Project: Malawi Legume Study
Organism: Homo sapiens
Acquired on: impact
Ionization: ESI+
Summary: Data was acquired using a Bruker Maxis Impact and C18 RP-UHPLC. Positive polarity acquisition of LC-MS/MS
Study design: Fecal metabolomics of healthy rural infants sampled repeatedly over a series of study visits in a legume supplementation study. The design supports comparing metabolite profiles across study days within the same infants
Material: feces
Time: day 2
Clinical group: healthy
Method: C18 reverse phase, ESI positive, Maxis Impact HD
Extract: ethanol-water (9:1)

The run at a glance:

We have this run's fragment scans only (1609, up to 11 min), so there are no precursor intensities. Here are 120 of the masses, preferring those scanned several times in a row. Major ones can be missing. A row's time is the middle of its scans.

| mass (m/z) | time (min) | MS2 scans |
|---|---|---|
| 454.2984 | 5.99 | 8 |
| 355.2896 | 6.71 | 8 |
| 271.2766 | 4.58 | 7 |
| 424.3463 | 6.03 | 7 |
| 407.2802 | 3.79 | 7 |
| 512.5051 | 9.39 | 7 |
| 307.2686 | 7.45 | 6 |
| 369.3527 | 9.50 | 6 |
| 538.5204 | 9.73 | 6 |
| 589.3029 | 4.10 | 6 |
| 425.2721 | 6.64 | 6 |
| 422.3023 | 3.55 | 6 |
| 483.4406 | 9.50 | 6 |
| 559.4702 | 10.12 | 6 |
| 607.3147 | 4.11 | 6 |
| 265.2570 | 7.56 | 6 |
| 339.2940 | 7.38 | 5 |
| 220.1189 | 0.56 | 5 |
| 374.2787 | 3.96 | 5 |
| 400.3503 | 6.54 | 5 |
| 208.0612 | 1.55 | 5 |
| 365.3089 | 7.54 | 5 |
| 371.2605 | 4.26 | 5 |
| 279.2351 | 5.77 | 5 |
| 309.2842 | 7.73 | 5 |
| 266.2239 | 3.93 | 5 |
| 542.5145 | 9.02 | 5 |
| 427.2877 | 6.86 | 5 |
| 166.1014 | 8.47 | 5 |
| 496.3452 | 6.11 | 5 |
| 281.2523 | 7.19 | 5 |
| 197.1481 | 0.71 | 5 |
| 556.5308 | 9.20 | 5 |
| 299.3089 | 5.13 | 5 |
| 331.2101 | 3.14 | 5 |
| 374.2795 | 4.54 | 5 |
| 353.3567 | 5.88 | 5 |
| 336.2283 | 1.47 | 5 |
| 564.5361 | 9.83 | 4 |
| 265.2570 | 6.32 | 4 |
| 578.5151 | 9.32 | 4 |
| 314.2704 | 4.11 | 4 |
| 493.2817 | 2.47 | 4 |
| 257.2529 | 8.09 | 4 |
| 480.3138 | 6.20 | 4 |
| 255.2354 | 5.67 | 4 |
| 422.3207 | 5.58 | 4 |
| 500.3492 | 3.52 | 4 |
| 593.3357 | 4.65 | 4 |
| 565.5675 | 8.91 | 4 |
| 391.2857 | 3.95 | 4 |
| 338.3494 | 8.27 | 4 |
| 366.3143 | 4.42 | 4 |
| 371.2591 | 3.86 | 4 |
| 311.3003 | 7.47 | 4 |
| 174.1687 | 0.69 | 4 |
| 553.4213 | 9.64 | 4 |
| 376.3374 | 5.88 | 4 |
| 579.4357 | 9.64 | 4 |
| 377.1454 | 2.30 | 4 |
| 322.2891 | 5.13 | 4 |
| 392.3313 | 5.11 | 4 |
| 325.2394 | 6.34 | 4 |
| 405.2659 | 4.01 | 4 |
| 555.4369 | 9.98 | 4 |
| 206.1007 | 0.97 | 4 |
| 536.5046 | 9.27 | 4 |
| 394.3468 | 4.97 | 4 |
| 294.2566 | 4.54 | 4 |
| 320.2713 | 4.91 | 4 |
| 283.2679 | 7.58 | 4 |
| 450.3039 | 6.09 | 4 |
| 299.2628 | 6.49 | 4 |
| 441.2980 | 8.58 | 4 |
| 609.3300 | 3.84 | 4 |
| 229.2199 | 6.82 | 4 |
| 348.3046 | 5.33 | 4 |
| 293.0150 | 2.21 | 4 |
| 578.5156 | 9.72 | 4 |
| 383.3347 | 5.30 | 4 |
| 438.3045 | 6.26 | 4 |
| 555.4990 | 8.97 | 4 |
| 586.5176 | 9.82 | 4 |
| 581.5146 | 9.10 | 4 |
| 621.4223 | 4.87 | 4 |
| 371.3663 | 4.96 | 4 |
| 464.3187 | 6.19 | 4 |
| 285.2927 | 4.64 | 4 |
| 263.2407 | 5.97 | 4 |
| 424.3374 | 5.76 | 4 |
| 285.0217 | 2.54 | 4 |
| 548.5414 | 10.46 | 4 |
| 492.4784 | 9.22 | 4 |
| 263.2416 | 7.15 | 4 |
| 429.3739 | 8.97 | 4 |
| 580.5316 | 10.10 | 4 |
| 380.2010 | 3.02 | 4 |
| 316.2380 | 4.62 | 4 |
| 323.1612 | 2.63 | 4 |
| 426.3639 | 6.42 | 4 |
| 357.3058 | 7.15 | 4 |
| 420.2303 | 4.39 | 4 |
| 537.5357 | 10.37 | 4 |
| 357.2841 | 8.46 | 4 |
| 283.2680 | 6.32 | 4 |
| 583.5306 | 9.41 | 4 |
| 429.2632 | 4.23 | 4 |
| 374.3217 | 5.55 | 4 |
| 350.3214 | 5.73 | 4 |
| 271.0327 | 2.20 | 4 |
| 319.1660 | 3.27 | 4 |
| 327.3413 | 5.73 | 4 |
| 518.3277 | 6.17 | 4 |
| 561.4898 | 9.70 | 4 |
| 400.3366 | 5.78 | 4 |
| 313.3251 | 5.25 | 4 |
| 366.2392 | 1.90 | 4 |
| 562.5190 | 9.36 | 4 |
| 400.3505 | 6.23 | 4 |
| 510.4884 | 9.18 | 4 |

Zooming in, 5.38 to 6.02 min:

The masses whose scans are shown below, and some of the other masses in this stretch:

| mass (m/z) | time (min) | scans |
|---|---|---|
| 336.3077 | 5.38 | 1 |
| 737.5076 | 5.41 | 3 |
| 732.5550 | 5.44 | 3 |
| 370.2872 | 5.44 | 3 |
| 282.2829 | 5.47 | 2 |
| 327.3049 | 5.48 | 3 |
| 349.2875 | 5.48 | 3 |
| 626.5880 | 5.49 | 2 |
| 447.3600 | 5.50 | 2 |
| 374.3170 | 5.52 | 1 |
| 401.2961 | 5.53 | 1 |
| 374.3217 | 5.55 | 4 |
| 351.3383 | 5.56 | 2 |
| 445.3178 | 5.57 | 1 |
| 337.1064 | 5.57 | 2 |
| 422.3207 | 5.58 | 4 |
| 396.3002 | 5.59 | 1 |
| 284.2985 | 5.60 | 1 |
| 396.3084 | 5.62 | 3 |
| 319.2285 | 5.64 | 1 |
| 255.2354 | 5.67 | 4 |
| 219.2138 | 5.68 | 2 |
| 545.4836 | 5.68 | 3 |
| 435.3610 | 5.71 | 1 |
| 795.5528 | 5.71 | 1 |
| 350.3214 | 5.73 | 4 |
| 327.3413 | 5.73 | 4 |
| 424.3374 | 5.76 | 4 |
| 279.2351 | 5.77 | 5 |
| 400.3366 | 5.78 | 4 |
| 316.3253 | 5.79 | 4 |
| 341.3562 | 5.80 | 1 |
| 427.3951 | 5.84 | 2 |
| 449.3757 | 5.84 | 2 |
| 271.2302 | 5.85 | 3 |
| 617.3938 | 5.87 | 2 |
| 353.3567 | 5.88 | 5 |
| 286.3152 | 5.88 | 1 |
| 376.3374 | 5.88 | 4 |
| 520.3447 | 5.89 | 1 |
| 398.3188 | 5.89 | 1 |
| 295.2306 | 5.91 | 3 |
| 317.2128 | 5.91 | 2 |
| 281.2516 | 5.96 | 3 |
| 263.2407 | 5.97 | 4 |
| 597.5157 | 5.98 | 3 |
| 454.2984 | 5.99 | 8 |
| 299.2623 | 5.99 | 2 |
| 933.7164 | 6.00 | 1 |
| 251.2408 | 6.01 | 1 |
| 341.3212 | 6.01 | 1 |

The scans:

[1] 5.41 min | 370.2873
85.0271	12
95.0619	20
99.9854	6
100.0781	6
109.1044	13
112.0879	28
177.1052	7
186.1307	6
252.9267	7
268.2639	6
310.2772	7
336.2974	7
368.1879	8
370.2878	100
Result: Losses from the precursor: H2S to 336.2974. Low-mass fragments fit 95.0619 C5H7N2+.

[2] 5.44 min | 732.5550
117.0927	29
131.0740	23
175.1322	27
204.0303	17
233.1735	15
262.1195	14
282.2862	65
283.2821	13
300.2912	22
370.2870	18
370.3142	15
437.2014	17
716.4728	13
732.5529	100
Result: Tentative composition C36H78NO13+. This scan alone may not settle the call.

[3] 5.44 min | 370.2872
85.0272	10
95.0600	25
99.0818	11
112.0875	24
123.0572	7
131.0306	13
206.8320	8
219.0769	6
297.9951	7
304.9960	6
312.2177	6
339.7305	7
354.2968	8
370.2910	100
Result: Low-mass fragments fit 99.0818 C6H11O+.

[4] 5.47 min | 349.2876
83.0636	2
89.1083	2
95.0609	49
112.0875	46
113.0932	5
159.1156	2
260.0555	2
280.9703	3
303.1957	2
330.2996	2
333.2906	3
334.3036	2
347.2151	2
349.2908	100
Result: Ranked ion formulas (unconfirmed): C21H37N2O2+, score 0.14. Low-mass fragments fit 95.0609 C5H7N2+.

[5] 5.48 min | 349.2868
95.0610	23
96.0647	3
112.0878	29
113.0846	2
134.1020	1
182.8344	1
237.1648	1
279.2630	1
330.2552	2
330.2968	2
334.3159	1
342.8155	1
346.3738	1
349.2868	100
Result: Ranked ion formulas (unconfirmed): C21H37N2O2+, score 0.14. Low-mass fragments fit 95.0610 C5H7N2+.

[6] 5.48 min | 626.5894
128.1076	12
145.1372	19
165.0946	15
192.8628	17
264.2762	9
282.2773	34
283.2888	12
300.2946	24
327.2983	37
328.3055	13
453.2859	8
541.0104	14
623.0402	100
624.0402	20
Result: Unassigned.

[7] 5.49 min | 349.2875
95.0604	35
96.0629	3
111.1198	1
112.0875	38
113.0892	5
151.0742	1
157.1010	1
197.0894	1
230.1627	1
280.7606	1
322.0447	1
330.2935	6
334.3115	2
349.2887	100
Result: Ranked ion formulas (unconfirmed): C21H37N2O2+, score 0.21. Low-mass fragments fit 95.0604 C5H7N2+.

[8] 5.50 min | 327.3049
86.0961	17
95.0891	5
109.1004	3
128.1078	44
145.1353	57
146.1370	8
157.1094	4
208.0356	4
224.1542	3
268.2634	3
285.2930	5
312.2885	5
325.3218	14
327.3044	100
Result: Low-mass fragments fit 86.0961 C5H12N+. Commonly read as 86.0961 (leucine or isoleucine immonium), though other structures fit.

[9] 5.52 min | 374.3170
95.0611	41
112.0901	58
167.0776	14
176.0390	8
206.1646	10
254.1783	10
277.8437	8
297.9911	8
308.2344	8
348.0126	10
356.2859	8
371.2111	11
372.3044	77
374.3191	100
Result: Low-mass fragments fit 95.0611 C5H7N2+.

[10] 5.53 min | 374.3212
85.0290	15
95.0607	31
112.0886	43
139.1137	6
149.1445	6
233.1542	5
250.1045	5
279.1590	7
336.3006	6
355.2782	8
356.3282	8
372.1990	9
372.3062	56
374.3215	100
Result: Low-mass fragments fit 95.0607 C5H7N2+, 85.0290 C4H5O2+.

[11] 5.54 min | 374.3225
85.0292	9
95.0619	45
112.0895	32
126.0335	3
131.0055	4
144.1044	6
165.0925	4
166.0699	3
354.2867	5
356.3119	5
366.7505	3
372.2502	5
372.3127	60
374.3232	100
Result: Low-mass fragments fit 95.0619 C5H7N2+, 85.0292 C4H5O2+.

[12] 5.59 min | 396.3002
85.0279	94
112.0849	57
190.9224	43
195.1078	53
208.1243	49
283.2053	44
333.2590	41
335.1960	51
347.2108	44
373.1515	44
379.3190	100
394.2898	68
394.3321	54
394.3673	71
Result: No annotation.

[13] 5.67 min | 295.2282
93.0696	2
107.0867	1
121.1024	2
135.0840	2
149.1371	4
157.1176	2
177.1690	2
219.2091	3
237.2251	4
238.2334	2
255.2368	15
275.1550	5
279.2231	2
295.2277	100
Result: Tentative composition C18H31O3+. This scan alone may not settle the call.

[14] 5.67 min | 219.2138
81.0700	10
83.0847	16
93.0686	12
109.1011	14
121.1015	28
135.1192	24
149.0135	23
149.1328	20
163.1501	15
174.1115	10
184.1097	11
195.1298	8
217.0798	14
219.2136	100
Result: Losses from the precursor: C4H8 to 163.1501.

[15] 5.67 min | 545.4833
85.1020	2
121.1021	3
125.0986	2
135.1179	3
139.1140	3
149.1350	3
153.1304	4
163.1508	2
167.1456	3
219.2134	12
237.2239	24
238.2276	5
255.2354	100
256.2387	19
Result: Tentative composition C32H65O6+. This scan alone may not settle the call. Some main peaks are unassigned, so the spectrum may be mixed.

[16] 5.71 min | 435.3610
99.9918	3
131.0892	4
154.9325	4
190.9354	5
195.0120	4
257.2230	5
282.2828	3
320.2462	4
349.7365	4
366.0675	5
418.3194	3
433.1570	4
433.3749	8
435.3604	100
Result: Tentative composition C24H48N2NaO3+. This ion alone may not settle the call.

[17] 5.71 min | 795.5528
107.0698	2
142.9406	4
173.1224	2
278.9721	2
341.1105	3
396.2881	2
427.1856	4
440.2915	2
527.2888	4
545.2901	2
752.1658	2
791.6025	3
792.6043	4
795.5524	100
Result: Tentative composition C39H80NaO14+. This ion alone may not settle the call.

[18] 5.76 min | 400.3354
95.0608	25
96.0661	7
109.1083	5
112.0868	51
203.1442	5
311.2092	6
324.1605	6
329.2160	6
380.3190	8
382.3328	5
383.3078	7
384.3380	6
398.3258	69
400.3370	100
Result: Losses from the precursor: NH3 to 383.3078. Low-mass fragments fit 95.0608 C5H7N2+.

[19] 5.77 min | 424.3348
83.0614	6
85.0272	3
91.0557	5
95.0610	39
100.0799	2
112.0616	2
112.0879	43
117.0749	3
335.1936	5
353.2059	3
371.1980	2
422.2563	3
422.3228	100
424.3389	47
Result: Low-mass fragments fit 95.0610 C5H7N2+, 83.0614 C4H7N2+.

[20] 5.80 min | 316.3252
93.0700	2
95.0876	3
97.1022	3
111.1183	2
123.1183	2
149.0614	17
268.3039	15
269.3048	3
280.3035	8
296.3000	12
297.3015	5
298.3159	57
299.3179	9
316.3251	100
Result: Losses from the precursor: H2O to 298.3159, 2 H2O to 280.3035. Low-mass fragments fit 97.1022 C7H13+.

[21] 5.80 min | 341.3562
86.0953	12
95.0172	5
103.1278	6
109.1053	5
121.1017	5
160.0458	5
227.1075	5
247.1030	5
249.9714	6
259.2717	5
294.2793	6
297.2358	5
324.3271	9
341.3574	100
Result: Losses from the precursor: NH3 to 324.3271. Low-mass fragments fit 121.1017 C9H13+, 86.0953 C5H12N+. Commonly read as 86.0953 (leucine or isoleucine immonium), though other structures fit.

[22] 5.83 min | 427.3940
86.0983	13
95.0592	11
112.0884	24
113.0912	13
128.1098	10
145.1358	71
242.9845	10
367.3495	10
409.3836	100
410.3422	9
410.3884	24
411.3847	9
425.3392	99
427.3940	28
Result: Losses from the precursor: H2O to 409.3836.

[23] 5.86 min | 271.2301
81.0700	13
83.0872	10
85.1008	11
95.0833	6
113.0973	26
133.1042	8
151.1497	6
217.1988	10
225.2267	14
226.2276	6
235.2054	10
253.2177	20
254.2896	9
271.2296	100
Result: Ion formula C16H31O3+; adduct and structure open. This scan alone may not settle the call.

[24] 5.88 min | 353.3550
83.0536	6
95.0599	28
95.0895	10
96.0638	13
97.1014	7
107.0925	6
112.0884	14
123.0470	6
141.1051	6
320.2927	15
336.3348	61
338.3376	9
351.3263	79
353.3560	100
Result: Ion formula C22H45N2O+; adduct and structure open. This scan alone may not settle the call.

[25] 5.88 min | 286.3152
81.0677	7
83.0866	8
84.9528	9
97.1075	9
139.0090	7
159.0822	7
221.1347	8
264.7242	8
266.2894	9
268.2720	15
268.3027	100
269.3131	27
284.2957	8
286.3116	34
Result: Losses from the precursor: H2O to 268.3027. Low-mass fragments fit 83.0866 C6H11+.

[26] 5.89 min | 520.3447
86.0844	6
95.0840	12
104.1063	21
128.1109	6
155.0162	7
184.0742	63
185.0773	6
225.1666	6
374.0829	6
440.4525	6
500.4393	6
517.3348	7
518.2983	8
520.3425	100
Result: Tentatively the lipid LPC 18:2 (C26H50NO7P, [M+H]+). This scan alone may not settle the call. (p = 0.56).
Assigned peaks:
  104.1063 C5H14NO+
  520.3425 C26H51NO7P+ (precursor)

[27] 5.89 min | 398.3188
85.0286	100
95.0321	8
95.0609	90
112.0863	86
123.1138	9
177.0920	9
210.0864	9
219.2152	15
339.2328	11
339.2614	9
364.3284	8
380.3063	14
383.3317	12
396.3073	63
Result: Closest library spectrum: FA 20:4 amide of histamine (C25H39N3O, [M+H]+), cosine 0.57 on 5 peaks; too weak to name it. Ranked ion formulas (unconfirmed): C25H40N3O+, score 0.18. Losses from the precursor: H2O to 380.3063. Low-mass fragments fit 95.0609 C5H7N2+, 85.0286 C4H5O2+.

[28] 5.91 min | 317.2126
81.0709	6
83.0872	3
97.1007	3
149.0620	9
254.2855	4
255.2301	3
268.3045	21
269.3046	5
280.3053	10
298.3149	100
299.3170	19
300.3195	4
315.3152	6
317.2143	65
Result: Tentative composition C20H29O3+. This scan alone may not settle the call.

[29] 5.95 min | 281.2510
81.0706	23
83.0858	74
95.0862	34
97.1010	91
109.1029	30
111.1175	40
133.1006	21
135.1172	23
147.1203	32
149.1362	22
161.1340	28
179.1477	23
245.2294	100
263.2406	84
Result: Ion formula C18H33O2+; adduct and structure open. (p = 1.00). Class: Fatty Acyls.
Assigned peaks:
  81.0706 C6H9+
  83.0858 C6H11+
  95.0862 C7H11+
  97.1010 C7H13+
  111.1175 C8H15+
  133.1006 C10H13+
  135.1172 C10H15+

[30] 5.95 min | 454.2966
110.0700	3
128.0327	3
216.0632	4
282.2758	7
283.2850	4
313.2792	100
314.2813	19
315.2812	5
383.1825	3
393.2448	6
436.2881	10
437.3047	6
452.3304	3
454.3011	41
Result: Ion formula C21H45NO7P+; adduct and structure open. This scan alone may not settle the call.

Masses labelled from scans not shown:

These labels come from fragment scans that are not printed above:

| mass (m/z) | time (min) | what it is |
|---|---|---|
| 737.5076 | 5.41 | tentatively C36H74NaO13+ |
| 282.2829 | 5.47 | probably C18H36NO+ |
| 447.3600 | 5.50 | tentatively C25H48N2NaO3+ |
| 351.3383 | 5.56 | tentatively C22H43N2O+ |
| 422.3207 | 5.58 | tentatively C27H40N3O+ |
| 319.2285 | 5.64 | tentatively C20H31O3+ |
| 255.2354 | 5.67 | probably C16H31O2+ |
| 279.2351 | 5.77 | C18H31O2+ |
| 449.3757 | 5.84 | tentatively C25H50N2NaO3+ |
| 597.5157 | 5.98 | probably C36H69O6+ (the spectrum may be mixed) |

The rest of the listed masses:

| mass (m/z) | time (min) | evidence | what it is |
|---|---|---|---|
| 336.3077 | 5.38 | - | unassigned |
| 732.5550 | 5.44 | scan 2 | tentatively C36H78NO13+ |
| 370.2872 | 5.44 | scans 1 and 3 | unassigned |
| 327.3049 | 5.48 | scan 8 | unassigned |
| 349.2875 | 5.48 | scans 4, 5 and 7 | unassigned |
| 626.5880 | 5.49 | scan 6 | unassigned |
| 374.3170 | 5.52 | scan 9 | unassigned |
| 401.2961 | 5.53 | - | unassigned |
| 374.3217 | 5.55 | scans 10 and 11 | unassigned |
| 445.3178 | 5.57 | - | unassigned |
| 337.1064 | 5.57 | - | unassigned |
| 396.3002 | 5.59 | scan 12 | unassigned |
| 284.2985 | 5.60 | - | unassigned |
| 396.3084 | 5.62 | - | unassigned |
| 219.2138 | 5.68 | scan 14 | unassigned |
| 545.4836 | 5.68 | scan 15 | tentatively C32H65O6+ (the spectrum may be mixed) |
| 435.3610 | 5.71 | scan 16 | tentatively C24H48N2NaO3+ |
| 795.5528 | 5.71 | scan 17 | tentatively C39H80NaO14+ |
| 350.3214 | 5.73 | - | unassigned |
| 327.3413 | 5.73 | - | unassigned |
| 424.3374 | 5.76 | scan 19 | unassigned |
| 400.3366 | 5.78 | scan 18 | unassigned |
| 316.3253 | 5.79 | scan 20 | unassigned |
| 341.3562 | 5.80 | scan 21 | unassigned |
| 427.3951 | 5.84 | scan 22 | unassigned |
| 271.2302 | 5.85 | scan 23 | probably C16H31O3+ |
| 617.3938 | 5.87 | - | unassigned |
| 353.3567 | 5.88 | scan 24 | probably C22H45N2O+ |
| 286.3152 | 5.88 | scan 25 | unassigned |
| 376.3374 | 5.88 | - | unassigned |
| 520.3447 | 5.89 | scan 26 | tentatively LPC 18:2, C26H50NO7P [M+H]+ |
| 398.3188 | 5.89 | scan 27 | unassigned |
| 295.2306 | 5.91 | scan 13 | tentatively C18H31O3+ |
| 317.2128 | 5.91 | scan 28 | tentatively C20H29O3+ |
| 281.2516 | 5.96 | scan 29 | C18H33O2+ |
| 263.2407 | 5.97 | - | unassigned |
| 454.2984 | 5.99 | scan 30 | probably C21H45NO7P+ |
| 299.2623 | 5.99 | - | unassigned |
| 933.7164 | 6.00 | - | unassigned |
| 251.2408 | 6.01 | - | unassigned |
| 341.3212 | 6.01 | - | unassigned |